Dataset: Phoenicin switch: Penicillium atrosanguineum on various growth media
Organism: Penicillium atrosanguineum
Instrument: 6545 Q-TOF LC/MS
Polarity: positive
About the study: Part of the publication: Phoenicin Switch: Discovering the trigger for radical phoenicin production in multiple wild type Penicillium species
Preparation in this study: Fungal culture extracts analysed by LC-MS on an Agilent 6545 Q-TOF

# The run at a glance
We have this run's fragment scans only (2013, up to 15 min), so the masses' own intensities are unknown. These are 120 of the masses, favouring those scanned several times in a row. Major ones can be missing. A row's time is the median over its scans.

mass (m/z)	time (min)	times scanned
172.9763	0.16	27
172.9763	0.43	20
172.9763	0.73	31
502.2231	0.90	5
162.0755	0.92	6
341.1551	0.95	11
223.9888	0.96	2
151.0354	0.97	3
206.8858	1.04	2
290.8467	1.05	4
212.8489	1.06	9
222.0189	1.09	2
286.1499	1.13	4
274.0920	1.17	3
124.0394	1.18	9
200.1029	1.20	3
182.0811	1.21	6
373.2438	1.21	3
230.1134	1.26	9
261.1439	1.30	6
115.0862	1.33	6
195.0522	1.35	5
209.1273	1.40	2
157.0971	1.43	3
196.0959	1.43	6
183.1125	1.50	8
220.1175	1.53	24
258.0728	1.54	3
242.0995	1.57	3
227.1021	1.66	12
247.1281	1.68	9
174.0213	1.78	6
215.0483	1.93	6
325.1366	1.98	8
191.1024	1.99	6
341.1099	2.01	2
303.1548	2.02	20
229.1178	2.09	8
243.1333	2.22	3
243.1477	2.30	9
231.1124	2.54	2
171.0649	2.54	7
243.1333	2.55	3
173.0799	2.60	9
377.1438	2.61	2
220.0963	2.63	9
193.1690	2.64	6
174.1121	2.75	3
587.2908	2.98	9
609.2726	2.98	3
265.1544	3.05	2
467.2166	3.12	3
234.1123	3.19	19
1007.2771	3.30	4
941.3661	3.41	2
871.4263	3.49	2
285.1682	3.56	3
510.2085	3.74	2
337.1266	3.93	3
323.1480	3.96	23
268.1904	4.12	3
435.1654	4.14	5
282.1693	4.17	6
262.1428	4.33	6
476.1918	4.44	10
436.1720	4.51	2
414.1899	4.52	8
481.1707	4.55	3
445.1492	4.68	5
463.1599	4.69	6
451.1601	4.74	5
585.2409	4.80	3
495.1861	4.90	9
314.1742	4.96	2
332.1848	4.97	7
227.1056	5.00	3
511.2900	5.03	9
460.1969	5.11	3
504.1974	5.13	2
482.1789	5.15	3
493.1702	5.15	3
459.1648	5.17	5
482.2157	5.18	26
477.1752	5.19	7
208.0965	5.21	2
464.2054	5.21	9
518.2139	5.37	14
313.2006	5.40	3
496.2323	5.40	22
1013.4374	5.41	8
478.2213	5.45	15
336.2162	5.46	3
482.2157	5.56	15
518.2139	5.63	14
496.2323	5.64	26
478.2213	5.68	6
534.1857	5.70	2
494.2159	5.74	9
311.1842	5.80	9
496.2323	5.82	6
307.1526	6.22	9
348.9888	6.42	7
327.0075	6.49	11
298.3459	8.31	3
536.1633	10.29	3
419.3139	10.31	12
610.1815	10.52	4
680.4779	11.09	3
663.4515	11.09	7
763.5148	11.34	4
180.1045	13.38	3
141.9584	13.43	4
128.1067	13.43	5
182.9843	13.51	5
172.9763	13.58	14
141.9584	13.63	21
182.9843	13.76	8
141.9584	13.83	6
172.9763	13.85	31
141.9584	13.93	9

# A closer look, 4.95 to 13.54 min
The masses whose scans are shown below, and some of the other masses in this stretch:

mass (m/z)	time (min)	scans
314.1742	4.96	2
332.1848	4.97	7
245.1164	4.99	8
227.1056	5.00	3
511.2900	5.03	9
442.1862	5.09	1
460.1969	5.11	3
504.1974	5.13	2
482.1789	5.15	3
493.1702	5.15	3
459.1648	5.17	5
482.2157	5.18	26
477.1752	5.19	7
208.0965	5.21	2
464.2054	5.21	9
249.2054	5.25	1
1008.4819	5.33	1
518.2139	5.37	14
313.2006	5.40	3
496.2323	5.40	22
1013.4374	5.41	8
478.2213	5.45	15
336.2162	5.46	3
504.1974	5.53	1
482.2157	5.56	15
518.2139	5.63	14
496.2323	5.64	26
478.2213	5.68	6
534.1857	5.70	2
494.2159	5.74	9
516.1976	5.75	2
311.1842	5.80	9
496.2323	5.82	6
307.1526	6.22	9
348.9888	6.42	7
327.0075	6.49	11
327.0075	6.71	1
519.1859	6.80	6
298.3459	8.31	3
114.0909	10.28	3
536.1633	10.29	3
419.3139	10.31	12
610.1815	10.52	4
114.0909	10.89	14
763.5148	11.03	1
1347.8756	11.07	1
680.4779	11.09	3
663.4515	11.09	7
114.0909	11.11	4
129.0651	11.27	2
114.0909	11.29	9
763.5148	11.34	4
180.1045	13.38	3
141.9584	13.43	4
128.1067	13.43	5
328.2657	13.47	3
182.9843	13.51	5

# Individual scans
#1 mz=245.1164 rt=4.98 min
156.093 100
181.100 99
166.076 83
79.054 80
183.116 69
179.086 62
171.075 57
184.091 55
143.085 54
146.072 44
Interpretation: Composition C15H17O3+; not identified further. (p = 0.99).
Assigned peaks: 79.054 C6H7+; 143.085 C11H11+; 146.072 C10H10O+•; 156.093 C12H12+•; 166.076 C13H10+•; 179.086 C14H11+; 181.100 C14H13+; 183.116 C14H15+
Structure candidates for C15H16O3 [M+H]+, most likely first: Isolinderalactone, C=CC1(C)Cc2occ(C)c2C2OC(=O)C(=C)C21 8%; Dehydrozaluzanin c, C=C1C(=O)OC2C1CCC(=C)C1CC(=O)C(=C)C12 5%; C=C1C(=O)OC2C1CCC1=C(C)C=CC(=O)C12C 4%; something else 83%

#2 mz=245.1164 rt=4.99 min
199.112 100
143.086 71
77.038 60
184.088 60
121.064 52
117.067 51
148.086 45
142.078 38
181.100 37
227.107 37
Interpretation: Composition C15H17O3+; not identified further. (p = 1.00).
Assigned peaks: 77.038 C6H5+; 121.064 C8H9O+; 143.086 C11H11+; 184.088 C13H12O+•; 199.112 C14H15O+; 227.107 C15H15O2+
Structure candidates for C15H16O3 [M+H]+, most likely first: C=C1C(=O)OC2C3=C(C)C(=O)C=CC3(C)CCC12 13%; Dehydroleucodine, C=C1C(=O)OC2C1CCC(C)=C1C(=O)C=C(C)C12 10%; something else 77%

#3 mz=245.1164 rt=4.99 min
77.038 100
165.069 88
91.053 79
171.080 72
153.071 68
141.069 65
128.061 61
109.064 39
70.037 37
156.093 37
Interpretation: Composition C15H17O3+; not identified further. (p = 0.98).
Assigned peaks: 77.038 C6H5+; 91.053 C7H7+; 109.064 C7H9O+; 128.061 C10H8+•; 141.069 C11H9+; 156.093 C12H12+•; 165.069 C13H9+; 171.080 C12H11O+
Structure candidates for C15H18O4 [M+H-H2O]+, most likely first: Harziphilone, CC=CC=CC1=CC2=C(CO1)C(=O)C(C)(O)C(O)C2 15%; something else 85%

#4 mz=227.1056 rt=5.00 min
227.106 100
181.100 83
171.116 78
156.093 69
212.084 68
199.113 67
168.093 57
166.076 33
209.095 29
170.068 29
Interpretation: Composition C15H15O2+; not identified further. May be an in-source fragment. (p = 0.99).
Assigned peaks: 156.093 C12H12+•; 166.076 C13H10+•; 168.093 C13H12+•; 171.116 C13H15+; 181.100 C14H13+; 209.095 C15H13O+; 212.084 C14H12O2+•; 227.106 C15H15O2+ (precursor)

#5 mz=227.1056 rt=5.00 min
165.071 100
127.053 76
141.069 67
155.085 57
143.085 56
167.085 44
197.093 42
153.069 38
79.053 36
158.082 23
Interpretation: Ion formula probably C15H15O2+. May be an in-source fragment. (p = 0.68).
Assigned peaks: 79.053 C6H7+; 141.069 C11H9+; 143.085 C11H11+; 153.069 C12H9+; 155.085 C12H11+; 167.085 C13H11+

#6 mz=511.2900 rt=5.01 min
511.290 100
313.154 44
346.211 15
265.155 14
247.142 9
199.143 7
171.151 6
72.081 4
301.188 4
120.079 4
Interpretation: Likely formula C28H38N4O5 ([M+H]+, ion C28H39N4O5+). (p = 0.97). Class: Polypeptides.
Assigned peaks: 72.081 C4H10N+; 199.143 C10H19N2O2+; 265.155 C14H21N2O3+; 313.154 C18H21N2O3+; 346.211 C19H28N3O3+; 511.290 C28H39N4O5+ (precursor)
Structure candidates for C28H38N4O5 [M+H]+, most likely first: CC(C)C(N)C(=O)NC(C(=O)NC(Cc1ccccc1)C(=O)NC(Cc1ccccc1)C(=O)O)C(C)C (in silico) 20%; Bilaid A, CC(C)C(NC(=O)C(N)Cc1ccccc1)C(=O)NC(C(=O)NC(Cc1ccccc1)C(=O)O)C(C)C 3%; something else 77%

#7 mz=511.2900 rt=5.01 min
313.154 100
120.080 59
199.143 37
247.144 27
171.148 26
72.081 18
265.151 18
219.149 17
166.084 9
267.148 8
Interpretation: Likely formula C28H38N4O5 ([M+H]+, ion C28H39N4O5+). (p = 1.00). Class: Polypeptides.
Assigned peaks: 72.081 C4H10N+; 120.080 C8H10N+; 171.148 C9H19N2O+; 199.143 C10H19N2O2+; 219.149 C13H19N2O+; 247.144 C14H19N2O2+; 267.148 C17H19N2O+; 313.154 C18H21N2O3+
Structure candidates for C28H38N4O5 [M+H]+, most likely first: CC(C)C(N)C(=O)NC(C(=O)NC(Cc1ccccc1)C(=O)NC(Cc1ccccc1)C(=O)O)C(C)C (in silico) 20%; Bilaid A, CC(C)C(NC(=O)C(N)Cc1ccccc1)C(=O)NC(C(=O)NC(Cc1ccccc1)C(=O)O)C(C)C 3%; something else 77%

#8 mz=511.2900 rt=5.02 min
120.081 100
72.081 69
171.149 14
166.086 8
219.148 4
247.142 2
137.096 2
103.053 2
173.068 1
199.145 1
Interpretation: Composition C28H39N4O5+; not identified further. (p = 1.00). Class: Polypeptides.
Assigned peaks: 72.081 C4H10N+; 120.081 C8H10N+; 166.086 C9H12NO2+; 171.149 C9H19N2O+

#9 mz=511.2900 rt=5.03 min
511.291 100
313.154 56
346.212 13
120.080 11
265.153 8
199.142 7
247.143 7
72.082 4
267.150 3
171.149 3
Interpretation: Likely formula C28H38N4O5 ([M+H]+, ion C28H39N4O5+). (p = 0.97). Class: Polypeptides.
Assigned peaks: 120.080 C8H10N+; 171.149 C9H19N2O+; 247.143 C14H19N2O2+; 313.154 C18H21N2O3+; 346.212 C19H28N3O3+; 511.291 C28H39N4O5+ (precursor)
Structure candidates for C28H38N4O5 [M+H]+, most likely first: CC(C)C(N)C(=O)NC(C(=O)NC(Cc1ccccc1)C(=O)NC(Cc1ccccc1)C(=O)O)C(C)C (in silico) 20%; Bilaid A, CC(C)C(NC(=O)C(N)Cc1ccccc1)C(=O)NC(C(=O)NC(Cc1ccccc1)C(=O)O)C(C)C 3%; something else 77%

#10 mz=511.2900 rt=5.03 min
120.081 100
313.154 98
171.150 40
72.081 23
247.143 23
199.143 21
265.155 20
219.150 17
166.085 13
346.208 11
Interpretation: Likely formula C28H38N4O5 ([M+H]+, ion C28H39N4O5+). (p = 1.00). Class: Polypeptides.
Assigned peaks: 72.081 C4H10N+; 120.081 C8H10N+; 166.085 C9H12NO2+; 199.143 C10H19N2O2+; 247.143 C14H19N2O2+; 265.155 C14H21N2O3+; 313.154 C18H21N2O3+
Structure candidates for C28H38N4O5 [M+H]+, most likely first: CC(C)C(N)C(=O)NC(C(=O)NC(Cc1ccccc1)C(=O)NC(Cc1ccccc1)C(=O)O)C(C)C (in silico) 20%; Bilaid A, CC(C)C(NC(=O)C(N)Cc1ccccc1)C(=O)NC(C(=O)NC(Cc1ccccc1)C(=O)O)C(C)C 3%; something else 77%

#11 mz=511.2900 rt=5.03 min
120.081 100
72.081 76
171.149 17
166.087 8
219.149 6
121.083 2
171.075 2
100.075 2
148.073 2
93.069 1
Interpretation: Composition C28H39N4O5+; not identified further. (p = 1.00). Class: Polypeptides.
Assigned peaks: 72.081 C4H10N+; 120.081 C8H10N+; 171.149 C9H19N2O+; 219.149 C13H19N2O+

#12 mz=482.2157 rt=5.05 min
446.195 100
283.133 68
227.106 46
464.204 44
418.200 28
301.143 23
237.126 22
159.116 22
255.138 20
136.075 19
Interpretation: Composition C27H32NO7+; not identified further. (p = 1.00). Class: Carboxylic acids and derivatives.
Assigned peaks: 136.075 C8H10NO+; 159.116 C12H15+; 227.106 C15H15O2+; 237.126 C17H17O+; 255.138 C17H19O2+; 283.133 C18H19O3+; 301.143 C18H21O4+; 418.200 C26H28NO4+; 446.195 C27H28NO5+; 464.204 C27H30NO6+

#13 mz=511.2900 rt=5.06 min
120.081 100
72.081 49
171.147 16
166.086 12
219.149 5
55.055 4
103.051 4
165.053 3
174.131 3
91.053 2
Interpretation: Composition C28H39N4O5+; not identified further. (p = 1.00). Class: Polypeptides.
Assigned peaks: 55.055 C4H7+; 72.081 C4H10N+; 120.081 C8H10N+; 166.086 C9H12NO2+; 219.149 C13H19N2O+

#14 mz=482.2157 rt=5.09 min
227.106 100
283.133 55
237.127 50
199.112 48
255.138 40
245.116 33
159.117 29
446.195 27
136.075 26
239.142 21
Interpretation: Likely formula C27H31NO7 ([M+H]+, ion C27H32NO7+). (p = 0.87). Class: Carboxylic acids and derivatives.
Assigned peaks: 136.075 C8H10NO+; 159.117 C12H15+; 199.112 C14H15O+; 227.106 C15H15O2+; 237.127 C17H17O+; 239.142 C17H19O+; 245.116 C15H17O3+; 255.138 C17H19O2+; 283.133 C18H19O3+; 446.195 C27H28NO5+

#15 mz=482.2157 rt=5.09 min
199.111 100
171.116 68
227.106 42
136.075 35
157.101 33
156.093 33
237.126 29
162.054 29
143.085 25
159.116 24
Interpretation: Composition C27H32NO7+; not identified further. (p = 0.95).
Assigned peaks: 136.075 C8H10NO+; 143.085 C11H11+; 156.093 C12H12+•; 157.101 C12H13+; 159.116 C12H15+; 162.054 C9H8NO2+; 171.116 C13H15+; 199.111 C14H15O+; 227.106 C15H15O2+; 237.126 C17H17O+

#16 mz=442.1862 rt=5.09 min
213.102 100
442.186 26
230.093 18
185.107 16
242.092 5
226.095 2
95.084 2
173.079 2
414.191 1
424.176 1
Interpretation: Composition C25H24N5O3+; not identified further. (p = 1.00). Class: Diazanaphthalenes.
Assigned peaks: 185.107 C12H13N2+; 213.102 C13H13N2O+; 230.093 C14H14O3+•; 242.092 C13H12N3O2+; 442.186 C25H24N5O3+ (precursor)

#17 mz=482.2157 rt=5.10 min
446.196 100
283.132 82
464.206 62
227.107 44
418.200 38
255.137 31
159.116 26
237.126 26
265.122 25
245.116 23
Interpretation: Composition C27H32NO7+; not identified further. (p = 1.00). Class: Carboxylic acids and derivatives.
Assigned peaks: 159.116 C12H15+; 227.107 C15H15O2+; 237.126 C17H17O+; 245.116 C15H17O3+; 255.137 C17H19O2+; 265.122 C18H17O2+; 283.132 C18H19O3+; 418.200 C26H28NO4+; 446.196 C27H28NO5+; 464.206 C27H30NO6+

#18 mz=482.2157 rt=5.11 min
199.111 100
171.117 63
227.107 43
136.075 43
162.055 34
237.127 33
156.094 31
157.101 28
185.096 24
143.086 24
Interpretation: Composition C27H32NO7+; not identified further. (p = 0.95).
Assigned peaks: 136.075 C8H10NO+; 143.086 C11H11+; 156.094 C12H12+•; 157.101 C12H13+; 162.055 C9H8NO2+; 171.117 C13H15+; 185.096 C13H13O+; 199.111 C14H15O+; 227.107 C15H15O2+; 237.127 C17H17O+

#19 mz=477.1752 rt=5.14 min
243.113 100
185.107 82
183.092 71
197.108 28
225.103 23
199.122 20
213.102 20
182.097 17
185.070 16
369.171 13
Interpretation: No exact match. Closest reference: Tryptoquivaline Q, CC1(C)NC2N(C1=O)c1ccccc1C2(O)CC(C(=O)O)n1cnc2ccccc2c1=O ([M+H]+ 435.1663), shifted by +42.0106 (+C2H2O). 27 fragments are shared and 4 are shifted. That gives C25H24N4O6 ([M+H]+). Treat the relationship as a lead only.
Assigned peaks: 182.097 C13H12N+; 183.092 C12H11N2+; 185.070 C11H9N2O+; 185.107 C12H13N2+; 199.122 C13H15N2+; 213.102 C13H13N2O+; 225.103 C14H13N2O+; 243.113 C14H15N2O2+; 369.171 C23H21N4O+

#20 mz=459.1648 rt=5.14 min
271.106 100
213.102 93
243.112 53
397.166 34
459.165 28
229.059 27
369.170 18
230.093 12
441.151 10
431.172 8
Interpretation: Composition C25H23N4O5+; not identified further. (p = 0.99). Class: Carboxylic acids and derivatives.
Assigned peaks: 213.102 C13H13N2O+; 230.093 C14H14O3+•; 243.112 C14H15N2O2+; 271.106 C15H15N2O3+; 369.170 C23H21N4O+; 397.166 C24H21N4O2+; 431.172 C24H23N4O4+; 459.165 C25H23N4O5+ (precursor)
Structure candidates, most likely first: CC(=O)c1nc2ccccc2c(=O)n1C1CC2(OC1=O)c1ccccc1N1C(=O)C(C)(C)NC12 as [M+H]+ 9%; CC(=O)c1nc2ccccc2c(=O)n1C(CC1(O)c2ccccc2N2C(=O)C(C)(C)NC21)C(=O)O as [M+H-H2O]+ 4%; something else 87%

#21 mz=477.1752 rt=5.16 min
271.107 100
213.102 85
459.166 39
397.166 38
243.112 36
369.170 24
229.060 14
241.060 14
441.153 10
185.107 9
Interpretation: Likely formula C25H24N4O6 ([M+H]+, ion C25H25N4O6+). (p = 0.99). Class: Carboxylic acids and derivatives.
Assigned peaks: 185.107 C12H13N2+; 213.102 C13H13N2O+; 229.060 C12H9N2O3+; 241.060 C13H9N2O3+; 243.112 C14H15N2O2+; 271.107 C15H15N2O3+; 397.166 C24H21N4O2+; 441.153 C25H21N4O4+; 459.166 C25H23N4O5+
Structure candidates for C25H24N4O6 [M+H]+, most likely first: CC(=O)c1nc2ccccc2c(=O)n1C(CC1(O)c2ccccc2N2C(=O)C(C)(C)NC21)C(=O)O 23%; something else 77%

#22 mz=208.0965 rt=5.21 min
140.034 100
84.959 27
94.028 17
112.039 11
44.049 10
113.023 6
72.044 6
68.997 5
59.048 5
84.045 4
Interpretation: Composition C11H14NO3+; not identified further. (p = 0.99).
Assigned peaks: 44.049 C2H6N+; 59.048 C3H7O+; 68.997 C3HO2+; 72.044 C3H6NO+; 84.045 C4H6NO+; 94.028 C5H4NO+; 112.039 C5H6NO2+; 113.023 C5H5O3+; 140.034 C6H6NO3+

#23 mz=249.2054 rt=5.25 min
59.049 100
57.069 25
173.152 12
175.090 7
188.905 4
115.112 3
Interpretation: Likely formula C13H28O4 ([M+H]+, ion C13H29O4+). (p = 0.98). Class: Organooxygen compounds.
Assigned peaks: 57.069 C4H9+; 59.049 C3H7O+; 173.152 C10H21O2+
Structure candidates for C13H28O4 [M+H]+, most likely first: Tri(propylene glycol) butyl ether, CCCCOCC(C)OCC(C)OCC(C)O 11%; 2-[2-(2-butoxypropoxy)propoxy]propan-1-ol, CCCCOC(C)COC(C)COC(C)CO 4%; 3-[3-(3-butoxypropoxy)propoxy]propan-1-ol, CCCCOCCCOCCCOCCCO 3%; something else 82%

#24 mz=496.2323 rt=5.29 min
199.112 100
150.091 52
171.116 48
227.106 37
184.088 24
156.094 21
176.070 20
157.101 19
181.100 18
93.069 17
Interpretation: Composition C28H34NO7+; not identified further. (p = 0.91).
Assigned peaks: 93.069 C7H9+; 150.091 C9H12NO+; 156.094 C12H12+•; 157.101 C12H13+; 171.116 C13H15+; 176.070 C10H10NO2+; 181.100 C14H13+; 184.088 C13H12O+•; 199.112 C14H15O+; 227.106 C15H15O2+

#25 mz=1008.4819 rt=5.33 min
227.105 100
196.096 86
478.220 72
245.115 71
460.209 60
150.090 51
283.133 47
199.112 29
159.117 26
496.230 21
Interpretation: Ion formula probably C56H70N3O14+. This ion alone may not settle the call. (p = 0.75).
Assigned peaks: 150.090 C9H12NO+; 159.117 C12H15+; 196.096 C10H14NO3+; 199.112 C14H15O+; 227.105 C13H13N3O+•; 245.115 C13H15N3O2+•; 283.133 C18H19O3+; 460.209 C28H30NO5+; 478.220 C28H32NO6+; 496.230 C28H34NO7+

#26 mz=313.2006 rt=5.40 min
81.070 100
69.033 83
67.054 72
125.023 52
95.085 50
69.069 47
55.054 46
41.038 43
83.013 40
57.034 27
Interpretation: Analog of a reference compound (Cc1c(O)cc(CC(O)C(C)C(O)C(C)C)oc1=O); mass difference +42.0470, +C3H6. 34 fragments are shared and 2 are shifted. So [M+H]+ of C17H28O5. The link is tentative.
Assigned peaks: 41.038 C3H5+; 55.054 C4H7+; 57.034 C3H5O+; 67.054 C5H7+; 69.033 C4H5O+; 81.070 C6H9+; 83.013 C4H3O2+; 95.085 C7H11+; 125.023 C6H5O3+

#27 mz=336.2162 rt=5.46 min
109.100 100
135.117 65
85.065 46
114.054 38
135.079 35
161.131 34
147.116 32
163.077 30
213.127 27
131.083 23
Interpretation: Ion formula probably C19H30NO4+. (p = 0.80).
Assigned peaks: 85.065 C5H9O+; 109.100 C8H13+; 135.117 C10H15+; 147.116 C11H15+; 161.131 C12H17+

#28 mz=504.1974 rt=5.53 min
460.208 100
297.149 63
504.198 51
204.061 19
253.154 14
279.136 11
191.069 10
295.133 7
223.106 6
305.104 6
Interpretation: Ion formula probably C27H31NNaO7+. (p = 0.53).
Assigned peaks: 191.069 C11H11O3+; 279.136 C19H19O2+; 297.149 C19H21O3+; 460.208 C26H31NNaO5+; 504.198 C27H31NNaO7+ (precursor)

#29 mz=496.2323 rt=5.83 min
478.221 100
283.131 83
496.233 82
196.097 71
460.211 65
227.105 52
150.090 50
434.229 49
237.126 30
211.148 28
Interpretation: Composition C28H34NO7+; not identified further. (p = 0.92).
Assigned peaks: 150.090 C9H12NO+; 196.097 C10H14NO3+; 211.148 C16H19+; 227.105 C15H15O2+; 237.126 C17H17O+; 460.211 C28H30NO5+; 478.221 C28H32NO6+; 496.233 C28H34NO7+ (precursor)

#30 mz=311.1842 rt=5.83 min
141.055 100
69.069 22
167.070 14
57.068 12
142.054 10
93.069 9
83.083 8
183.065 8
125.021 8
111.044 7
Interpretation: Likely formula C17H26O5 ([M+H]+, ion C17H27O5+). (p = 0.92).
Assigned peaks: 93.069 C7H9+; 111.044 C6H7O2+; 141.055 C7H9O3+; 167.070 C9H11O3+; 183.065 C9H11O4+
Structure candidates for C17H26O5 [M+H]+, most likely first: CCCCCCCC(O)CC(=O)Cc1cc(OC)cc(=O)o1 (in silico) 7%; CCCCCCCC(O)CC(=O)Cc1cc(O)c(C)c(=O)o1 (in silico) 5%; CC(=CC(C)CCO)CCC(O)Cc1cc(O)c(C)c(=O)o1 4%; something else 84%

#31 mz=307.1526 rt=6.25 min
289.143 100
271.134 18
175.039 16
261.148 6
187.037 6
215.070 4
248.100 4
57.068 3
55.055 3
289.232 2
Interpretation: Likely formula C17H22O5 ([M+H]+, ion C17H23O5+). (p = 0.95).
Assigned peaks: 175.039 C10H7O3+; 261.148 C16H21O3+; 289.143 C17H21O4+

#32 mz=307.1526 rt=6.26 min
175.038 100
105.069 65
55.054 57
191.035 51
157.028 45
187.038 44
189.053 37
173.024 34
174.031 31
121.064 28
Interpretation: Composition C17H23O5+; not identified further. (p = 0.99).
Assigned peaks: 55.054 C4H7+; 105.069 C8H9+; 121.064 C8H9O+; 174.031 C10H6O3+•; 175.038 C10H7O3+; 189.053 C11H9O3+
Structure candidates for C17H22O5 [M+H]+, most likely first: diethyl 2-(3-oxo-1-phenylbutyl)propanedioate, CCOC(=O)C(C(=O)OCC)C(CC(C)=O)c1ccccc1 14%; CCOC(C)(C)C(O)Cc1cc2ccc(=O)oc2cc1OC 6%; something else 80%

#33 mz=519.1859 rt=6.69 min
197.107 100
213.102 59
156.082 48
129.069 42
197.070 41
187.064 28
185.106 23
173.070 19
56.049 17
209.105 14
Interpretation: Reads as calcium adduct ion (CaC17H39N2O11S+). (p = 0.55)

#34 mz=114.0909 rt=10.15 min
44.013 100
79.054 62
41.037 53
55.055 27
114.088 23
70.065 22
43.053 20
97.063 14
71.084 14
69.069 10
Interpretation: Likely Caprolactam, OC1=NCCCCC1 or a close isomer (C6H11NO, [M+H]+). (p = 0.86). Class: Lactams.
Assigned peaks: 43.053 C3H7+; 44.013 CH2NO+; 55.055 C4H7+; 69.069 C5H9+; 70.065 C4H8N+; 71.084 C5H11+; 79.054 C6H7+
Structure candidates for C6H11NO [M+H]+, most likely first: Caprolactam, OC1=NCCCCC1 39%; something else 61%

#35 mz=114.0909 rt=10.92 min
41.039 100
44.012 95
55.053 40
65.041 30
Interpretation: Composition C6H12NO+; not identified further.

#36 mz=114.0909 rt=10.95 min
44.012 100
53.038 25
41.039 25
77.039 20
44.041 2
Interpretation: Tentatively Caprolactam, OC1=NCCCCC1 or a related isomer (C6H11NO, [M+H]+). (p = 0.67).
Assigned peaks: 41.039 C3H5+; 44.012 CH2NO+; 53.038 C4H5+
Structure candidates for C6H11NO [M+H]+, most likely first: Caprolactam, OC1=NCCCCC1 37%; Cyclohexanone oxime, ON=C1CCCCC1 7%; something else 56%

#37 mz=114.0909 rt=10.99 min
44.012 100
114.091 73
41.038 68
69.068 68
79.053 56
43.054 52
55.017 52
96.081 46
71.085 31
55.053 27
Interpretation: [M+H]+ of C6H11NO, probably Caprolactam, OC1=NCCCCC1. (p = 0.75). Class: Lactams. A better scan would help confirm this.
Assigned peaks: 41.038 C3H5+; 43.054 C3H7+; 44.012 CH2NO+; 55.053 C4H7+; 71.085 C5H11+; 79.053 C6H7+; 96.081 C6H10N+; 114.091 C6H12NO+ (precursor)
Structure candidates for C6H11NO [M+H]+, most likely first: Caprolactam, OC1=NCCCCC1 75%; something else 25%

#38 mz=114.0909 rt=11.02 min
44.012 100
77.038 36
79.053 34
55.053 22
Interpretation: Composition C6H12NO+; not identified further.

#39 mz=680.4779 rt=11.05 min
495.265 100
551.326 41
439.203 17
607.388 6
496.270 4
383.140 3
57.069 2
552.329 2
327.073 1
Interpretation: Tentatively Tris(2,4-di-tert-butylphenyl)phosphate, CC(C)(C)c1ccc(OP(=O)(Oc2ccc(C(C)(C)C)cc2C(C)(C)C)Oc2ccc(C(C)(C)C)cc2C(C)(C)C)c(C(C)(C)C)c1 or a related isomer (C42H63O4P, [M+NH4]+). (p = 0.61).
Assigned peaks: 439.203 C26H32O4P+; 495.265 C30H40O4P+; 551.326 C34H48O4P+; 607.388 C38H56O4P+
Structure candidates for C42H63O4P [M+NH4]+, most likely first: Tris(2,4-di-tert-butylphenyl)phosphate, CC(C)(C)c1ccc(OP(=O)(Oc2ccc(C(C)(C)C)cc2C(C)(C)C)Oc2ccc(C(C)(C)C)cc2C(C)(C)C)c(C(C)(C)C)c1 47%; tris(3,5-ditert-butylphenyl) phosphate, CC(C)(C)c1cc(OP(=O)(Oc2cc(C(C)(C)C)cc(C(C)(C)C)c2)Oc2cc(C(C)(C)C)cc(C(C)(C)C)c2)cc(C(C)(C)C)c1 3%; something else 50%

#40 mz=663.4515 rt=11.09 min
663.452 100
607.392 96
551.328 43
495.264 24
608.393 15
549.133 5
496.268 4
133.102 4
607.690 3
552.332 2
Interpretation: Appears at about the same time as scan 39, and together they fit one molecule, C42H63O4P, as [M+NH4]+ there and [M+H]+ here. [M+H]+ of C42H63O4P, probably Tris(2,4-di-tert-butylphenyl)phosphate, CC(C)(C)c1ccc(OP(=O)(Oc2ccc(C(C)(C)C)cc2C(C)(C)C)Oc2ccc(C(C)(C)C)cc2C(C)(C)C)c(C(C)(C)C)c1. (p = 0.77). Class: Organic phosphoric acids and derivatives. A better scan would help confirm this.
Assigned peaks: 495.264 C30H40O4P+; 551.328 C34H48O4P+; 607.392 C38H56O4P+; 663.452 C42H64O4P+ (precursor)
Structure candidates for C42H63O4P [M+H]+, most likely first: Tris(2,4-di-tert-butylphenyl)phosphate, CC(C)(C)c1ccc(OP(=O)(Oc2ccc(C(C)(C)C)cc2C(C)(C)C)Oc2ccc(C(C)(C)C)cc2C(C)(C)C)c(C(C)(C)C)c1 77%; tris(3,5-ditert-butylphenyl) phosphate, CC(C)(C)c1cc(OP(=O)(Oc2cc(C(C)(C)C)cc(C(C)(C)C)c2)Oc2cc(C(C)(C)C)cc(C(C)(C)C)c2)cc(C(C)(C)C)c1 3%; something else 20%

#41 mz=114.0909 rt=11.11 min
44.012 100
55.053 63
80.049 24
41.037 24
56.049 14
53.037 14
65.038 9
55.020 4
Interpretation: [M+H]+ of C6H11NO, probably Caprolactam, OC1=NCCCCC1. (p = 0.81). Class: Lactams.
Assigned peaks: 44.012 CH2NO+; 53.037 C4H5+; 56.049 C3H6N+; 65.038 C5H5+; 80.049 C5H6N+
Structure candidates for C6H11NO [M+H]+, most likely first: Caprolactam, OC1=NCCCCC1 81%; hex-5-enamide, C=CCCCC(N)=O 5%; something else 14%

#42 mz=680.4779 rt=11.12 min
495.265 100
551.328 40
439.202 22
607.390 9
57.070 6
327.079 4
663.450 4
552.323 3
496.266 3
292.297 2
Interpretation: Comes out with scan 40, and together they fit one molecule, C42H63O4P, as [M+H]+ there and [M+NH4]+ here. Tentatively Tris(2,4-di-tert-butylphenyl)phosphate, CC(C)(C)c1ccc(OP(=O)(Oc2ccc(C(C)(C)C)cc2C(C)(C)C)Oc2ccc(C(C)(C)C)cc2C(C)(C)C)c(C(C)(C)C)c1 or a related isomer (C42H63O4P, [M+NH4]+). (p = 0.64).
Assigned peaks: 57.070 C4H9+; 439.202 C26H32O4P+; 495.265 C30H40O4P+; 551.328 C34H48O4P+; 607.390 C38H56O4P+
Structure candidates for C42H63O4P [M+NH4]+, most likely first: Tris(2,4-di-tert-butylphenyl)phosphate, CC(C)(C)c1ccc(OP(=O)(Oc2ccc(C(C)(C)C)cc2C(C)(C)C)Oc2ccc(C(C)(C)C)cc2C(C)(C)C)c(C(C)(C)C)c1 43%; tris(3,5-ditert-butylphenyl) phosphate, CC(C)(C)c1cc(OP(=O)(Oc2cc(C(C)(C)C)cc(C(C)(C)C)c2)Oc2cc(C(C)(C)C)cc(C(C)(C)C)c2)cc(C(C)(C)C)c1 5%; something else 52%

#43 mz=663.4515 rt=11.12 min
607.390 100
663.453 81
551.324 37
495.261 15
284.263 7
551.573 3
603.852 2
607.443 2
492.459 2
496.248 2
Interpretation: Appears at about the same time as scan 39, and the two masses fit one molecule, C42H63O4P, as [M+NH4]+ there and [M+H]+ here. [M+H]+ of C42H63O4P, probably Tris(2,4-di-tert-butylphenyl)phosphate, CC(C)(C)c1ccc(OP(=O)(Oc2ccc(C(C)(C)C)cc2C(C)(C)C)Oc2ccc(C(C)(C)C)cc2C(C)(C)C)c(C(C)(C)C)c1. (p = 0.82). Class: Organic phosphoric acids and derivatives. A better scan would help confirm this.
Assigned peaks: 607.390 C38H56O4P+; 663.453 C42H64O4P+ (precursor)
Structure candidates for C42H63O4P [M+H]+, most likely first: Tris(2,4-di-tert-butylphenyl)phosphate, CC(C)(C)c1ccc(OP(=O)(Oc2ccc(C(C)(C)C)cc2C(C)(C)C)Oc2ccc(C(C)(C)C)cc2C(C)(C)C)c(C(C)(C)C)c1 82%; something else 18%

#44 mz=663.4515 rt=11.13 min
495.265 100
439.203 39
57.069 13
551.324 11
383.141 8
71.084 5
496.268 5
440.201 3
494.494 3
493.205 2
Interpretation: Elutes with scan 39, and together they fit one molecule, C42H63O4P, as [M+NH4]+ there and [M+H]+ here. [M+H]+ of C42H63O4P, probably Tris(2,4-di-tert-butylphenyl)phosphate, CC(C)(C)c1ccc(OP(=O)(Oc2ccc(C(C)(C)C)cc2C(C)(C)C)Oc2ccc(C(C)(C)C)cc2C(C)(C)C)c(C(C)(C)C)c1. (p = 0.77). Class: Organic phosphoric acids and derivatives. A better scan would help confirm this.
Assigned peaks: 71.084 C5H11+; 439.203 C26H32O4P+; 495.265 C30H40O4P+
Structure candidates for C42H63O4P [M+H]+, most likely first: Tris(2,4-di-tert-butylphenyl)phosphate, CC(C)(C)c1ccc(OP(=O)(Oc2ccc(C(C)(C)C)cc2C(C)(C)C)Oc2ccc(C(C)(C)C)cc2C(C)(C)C)c(C(C)(C)C)c1 77%; tris(3,5-ditert-butylphenyl) phosphate, CC(C)(C)c1cc(OP(=O)(Oc2cc(C(C)(C)C)cc(C(C)(C)C)c2)Oc2cc(C(C)(C)C)cc(C(C)(C)C)c2)cc(C(C)(C)C)c1 3%; something else 20%

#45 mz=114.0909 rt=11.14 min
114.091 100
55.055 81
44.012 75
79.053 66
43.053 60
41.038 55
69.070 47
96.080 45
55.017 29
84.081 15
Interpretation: [M+H]+ of C6H11NO, probably Caprolactam, OC1=NCCCCC1. (p = 0.75). Class: Lactams. A better scan would help confirm this.
Assigned peaks: 41.038 C3H5+; 55.017 C3H3O+; 55.055 C4H7+; 69.070 C5H9+; 79.053 C6H7+; 84.081 C5H10N+; 96.080 C6H10N+; 114.091 C6H12NO+ (precursor)
Structure candidates for C6H11NO [M+H]+, most likely first: Caprolactam, OC1=NCCCCC1 75%; something else 25%

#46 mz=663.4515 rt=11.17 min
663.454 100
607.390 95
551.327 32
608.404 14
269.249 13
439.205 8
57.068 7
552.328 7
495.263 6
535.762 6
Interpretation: Appears at about the same time as scan 39, and together they fit one molecule, C42H63O4P, as [M+NH4]+ there and [M+H]+ here. [M+H]+ of C42H63O4P, probably Tris(2,4-di-tert-butylphenyl)phosphate, CC(C)(C)c1ccc(OP(=O)(Oc2ccc(C(C)(C)C)cc2C(C)(C)C)Oc2ccc(C(C)(C)C)cc2C(C)(C)C)c(C(C)(C)C)c1. (p = 0.82). Class: Organic phosphoric acids and derivatives. A better scan would help confirm this.
Assigned peaks: 495.263 C30H40O4P+; 551.327 C34H48O4P+; 607.390 C38H56O4P+; 663.454 C42H64O4P+ (precursor)
Structure candidates for C42H63O4P [M+H]+, most likely first: Tris(2,4-di-tert-butylphenyl)phosphate, CC(C)(C)c1ccc(OP(=O)(Oc2ccc(C(C)(C)C)cc2C(C)(C)C)Oc2ccc(C(C)(C)C)cc2C(C)(C)C)c(C(C)(C)C)c1 82%; something else 18%

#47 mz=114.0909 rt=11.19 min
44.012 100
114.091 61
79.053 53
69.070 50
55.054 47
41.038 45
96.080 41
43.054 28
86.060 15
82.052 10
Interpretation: C6H11NO, seen as [M+H]+; assigned to Caprolactam, OC1=NCCCCC1. (p = 0.93). Class: Lactams.
Assigned peaks: 41.038 C3H5+; 43.054 C3H7+; 55.054 C4H7+; 69.070 C5H9+; 79.053 C6H7+; 86.060 C4H8NO+; 96.080 C6H10N+; 114.091 C6H12NO+ (precursor)
Structure candidates for C6H11NO [M+H]+, most likely first: Caprolactam, OC1=NCCCCC1 93%; Cyclohexanone oxime, ON=C1CCCCC1 3%; something else 4%

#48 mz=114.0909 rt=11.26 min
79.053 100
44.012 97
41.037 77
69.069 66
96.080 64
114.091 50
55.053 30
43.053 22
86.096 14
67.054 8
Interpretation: Composition C6H12NO+; not identified further. A better scan would help confirm this.

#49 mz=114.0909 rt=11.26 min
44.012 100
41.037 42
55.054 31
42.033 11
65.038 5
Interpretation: [M+H]+ of C6H11NO, probably Caprolactam, OC1=NCCCCC1. (p = 0.82). Class: Lactams.
Assigned peaks: 44.012 CH2NO+; 55.054 C4H7+; 65.038 C5H5+
Structure candidates for C6H11NO [M+H]+, most likely first: Caprolactam, OC1=NCCCCC1 82%; hex-5-enamide, C=CCCCC(N)=O 5%; something else 13%

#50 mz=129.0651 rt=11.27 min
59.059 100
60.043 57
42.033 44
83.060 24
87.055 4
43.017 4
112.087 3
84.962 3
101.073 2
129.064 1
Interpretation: Ion formula probably C5H9N2O2+. This spectrum alone may not be enough to confirm it. (p = 0.84).
Assigned peaks: 42.033 C2H4N+; 59.059 C2H7N2+; 60.043 C2H6NO+; 83.060 C4H7N2+; 87.055 C3H7N2O+

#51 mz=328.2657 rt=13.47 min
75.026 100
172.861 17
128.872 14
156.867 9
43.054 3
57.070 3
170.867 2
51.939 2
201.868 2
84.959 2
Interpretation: Tentative formulas, best first: C19H38NOS+ 0.14.

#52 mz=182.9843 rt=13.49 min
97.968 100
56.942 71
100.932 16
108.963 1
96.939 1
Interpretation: Reads as iron adduct ion (FeC5H7N2O2+). (p = 0.81)

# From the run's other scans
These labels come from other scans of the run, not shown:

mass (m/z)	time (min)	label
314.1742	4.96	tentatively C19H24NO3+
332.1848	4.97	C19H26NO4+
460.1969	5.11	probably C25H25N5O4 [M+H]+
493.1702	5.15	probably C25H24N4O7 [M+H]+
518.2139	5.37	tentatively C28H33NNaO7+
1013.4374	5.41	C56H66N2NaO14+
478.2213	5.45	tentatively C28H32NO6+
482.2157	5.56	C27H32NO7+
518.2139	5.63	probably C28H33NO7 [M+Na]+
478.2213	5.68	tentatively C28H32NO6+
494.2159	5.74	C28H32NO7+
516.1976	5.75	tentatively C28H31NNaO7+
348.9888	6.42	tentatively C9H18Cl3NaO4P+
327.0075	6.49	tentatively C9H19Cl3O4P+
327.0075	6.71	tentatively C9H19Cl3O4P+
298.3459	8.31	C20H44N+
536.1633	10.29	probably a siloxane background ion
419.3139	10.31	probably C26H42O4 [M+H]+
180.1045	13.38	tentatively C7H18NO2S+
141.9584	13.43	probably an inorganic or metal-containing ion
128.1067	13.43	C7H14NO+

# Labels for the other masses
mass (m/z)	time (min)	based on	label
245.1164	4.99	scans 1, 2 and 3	C15H17O3+
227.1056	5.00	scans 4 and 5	C15H15O2+
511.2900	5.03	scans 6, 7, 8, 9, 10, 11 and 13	probably C28H38N4O5 [M+H]+
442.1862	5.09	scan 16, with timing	probably [M+H-H2O]+ of the molecule that gives 460.1969 (C25H25N5O4)
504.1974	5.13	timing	probably [M+Na]+ of the molecule that gives 482.2157 (C27H31NO7)
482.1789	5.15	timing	probably [M+Na]+ of the molecule that gives 460.1969 (C25H25N5O4)
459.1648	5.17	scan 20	C25H23N4O5+
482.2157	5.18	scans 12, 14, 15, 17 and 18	probably C27H31NO7 [M+H]+
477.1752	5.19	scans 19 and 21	probably C25H24N4O6 [M+H]+
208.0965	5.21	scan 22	C11H14NO3+
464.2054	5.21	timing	probably [M+H-H2O]+ of the molecule that gives 482.2157 (C27H31NO7)
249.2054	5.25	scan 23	probably C13H28O4 [M+H]+
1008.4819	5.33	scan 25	tentatively C56H70N3O14+
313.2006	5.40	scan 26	probably C17H28O5 [M+H]+
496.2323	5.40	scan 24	C28H34NO7+
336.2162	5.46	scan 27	tentatively C19H30NO4+
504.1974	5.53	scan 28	tentatively C27H31NNaO7+
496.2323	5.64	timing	probably [M+H]+ of the molecule that gives 518.2139 (C28H33NO7)
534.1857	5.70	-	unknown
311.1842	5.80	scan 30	probably C17H26O5 [M+H]+
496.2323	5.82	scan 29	C28H34NO7+
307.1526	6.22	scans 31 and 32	probably C17H22O5 [M+H]+
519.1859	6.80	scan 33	probably a calcium adduct ion
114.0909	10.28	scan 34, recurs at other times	likely Caprolactam or an isomer, C6H11NO [M+H]+, usually a lab contaminant (perhaps background, or a peak's tail)
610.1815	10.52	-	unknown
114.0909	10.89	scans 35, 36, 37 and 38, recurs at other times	likely Caprolactam, C6H11NO [M+H]+, usually a lab contaminant (perhaps background, or a peak's tail)
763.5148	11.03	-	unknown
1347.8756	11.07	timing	probably [2M+Na]+ of the molecule that gives 663.4515 (likely Tris(2,4-di-tert-butylphenyl)phosphate), usually a lab contaminant
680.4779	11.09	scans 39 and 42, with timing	probably [M+NH4]+ of the molecule that gives 663.4515 (likely Tris(2,4-di-tert-butylphenyl)phosphate), usually a lab contaminant
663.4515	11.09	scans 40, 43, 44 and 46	likely Tris(2,4-di-tert-butylphenyl)phosphate, C42H63O4P [M+H]+, usually a lab contaminant
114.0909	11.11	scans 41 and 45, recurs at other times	likely Caprolactam, C6H11NO [M+H]+, usually a lab contaminant (perhaps background, or a peak's tail)
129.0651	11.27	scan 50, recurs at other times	tentatively C5H9N2O2+ (perhaps background, or a peak's tail)
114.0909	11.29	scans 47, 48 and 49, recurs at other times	Caprolactam, C6H11NO [M+H]+, usually a lab contaminant (perhaps background, or a peak's tail)
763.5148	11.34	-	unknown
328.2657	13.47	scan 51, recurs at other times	unknown (perhaps background, or a peak's tail)
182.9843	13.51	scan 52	probably an iron adduct ion

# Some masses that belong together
- At 5.11 min, 3 masses probably come from one molecule, C25H25N5O4: 460.1969 [M+H]+, 482.1789 [M+Na]+ and 442.1862 [M+H-H2O]+.
- At 5.18 min, 3 masses probably come from one molecule, C27H31NO7: 482.2157 [M+H]+, 504.1974 [M+Na]+ and 464.2054 [M+H-H2O]+.
- At 5.63 min, 2 masses probably come from one molecule, C28H33NO7: 518.2139 [M+Na]+ and 496.2323 [M+H]+.
- At 11.09 min, 3 masses probably come from one molecule, likely Tris(2,4-di-tert-butylphenyl)phosphate (C42H63O4P), usually a lab contaminant: 663.4515 [M+H]+, 680.4779 [M+NH4]+ and 1347.8756 [2M+Na]+.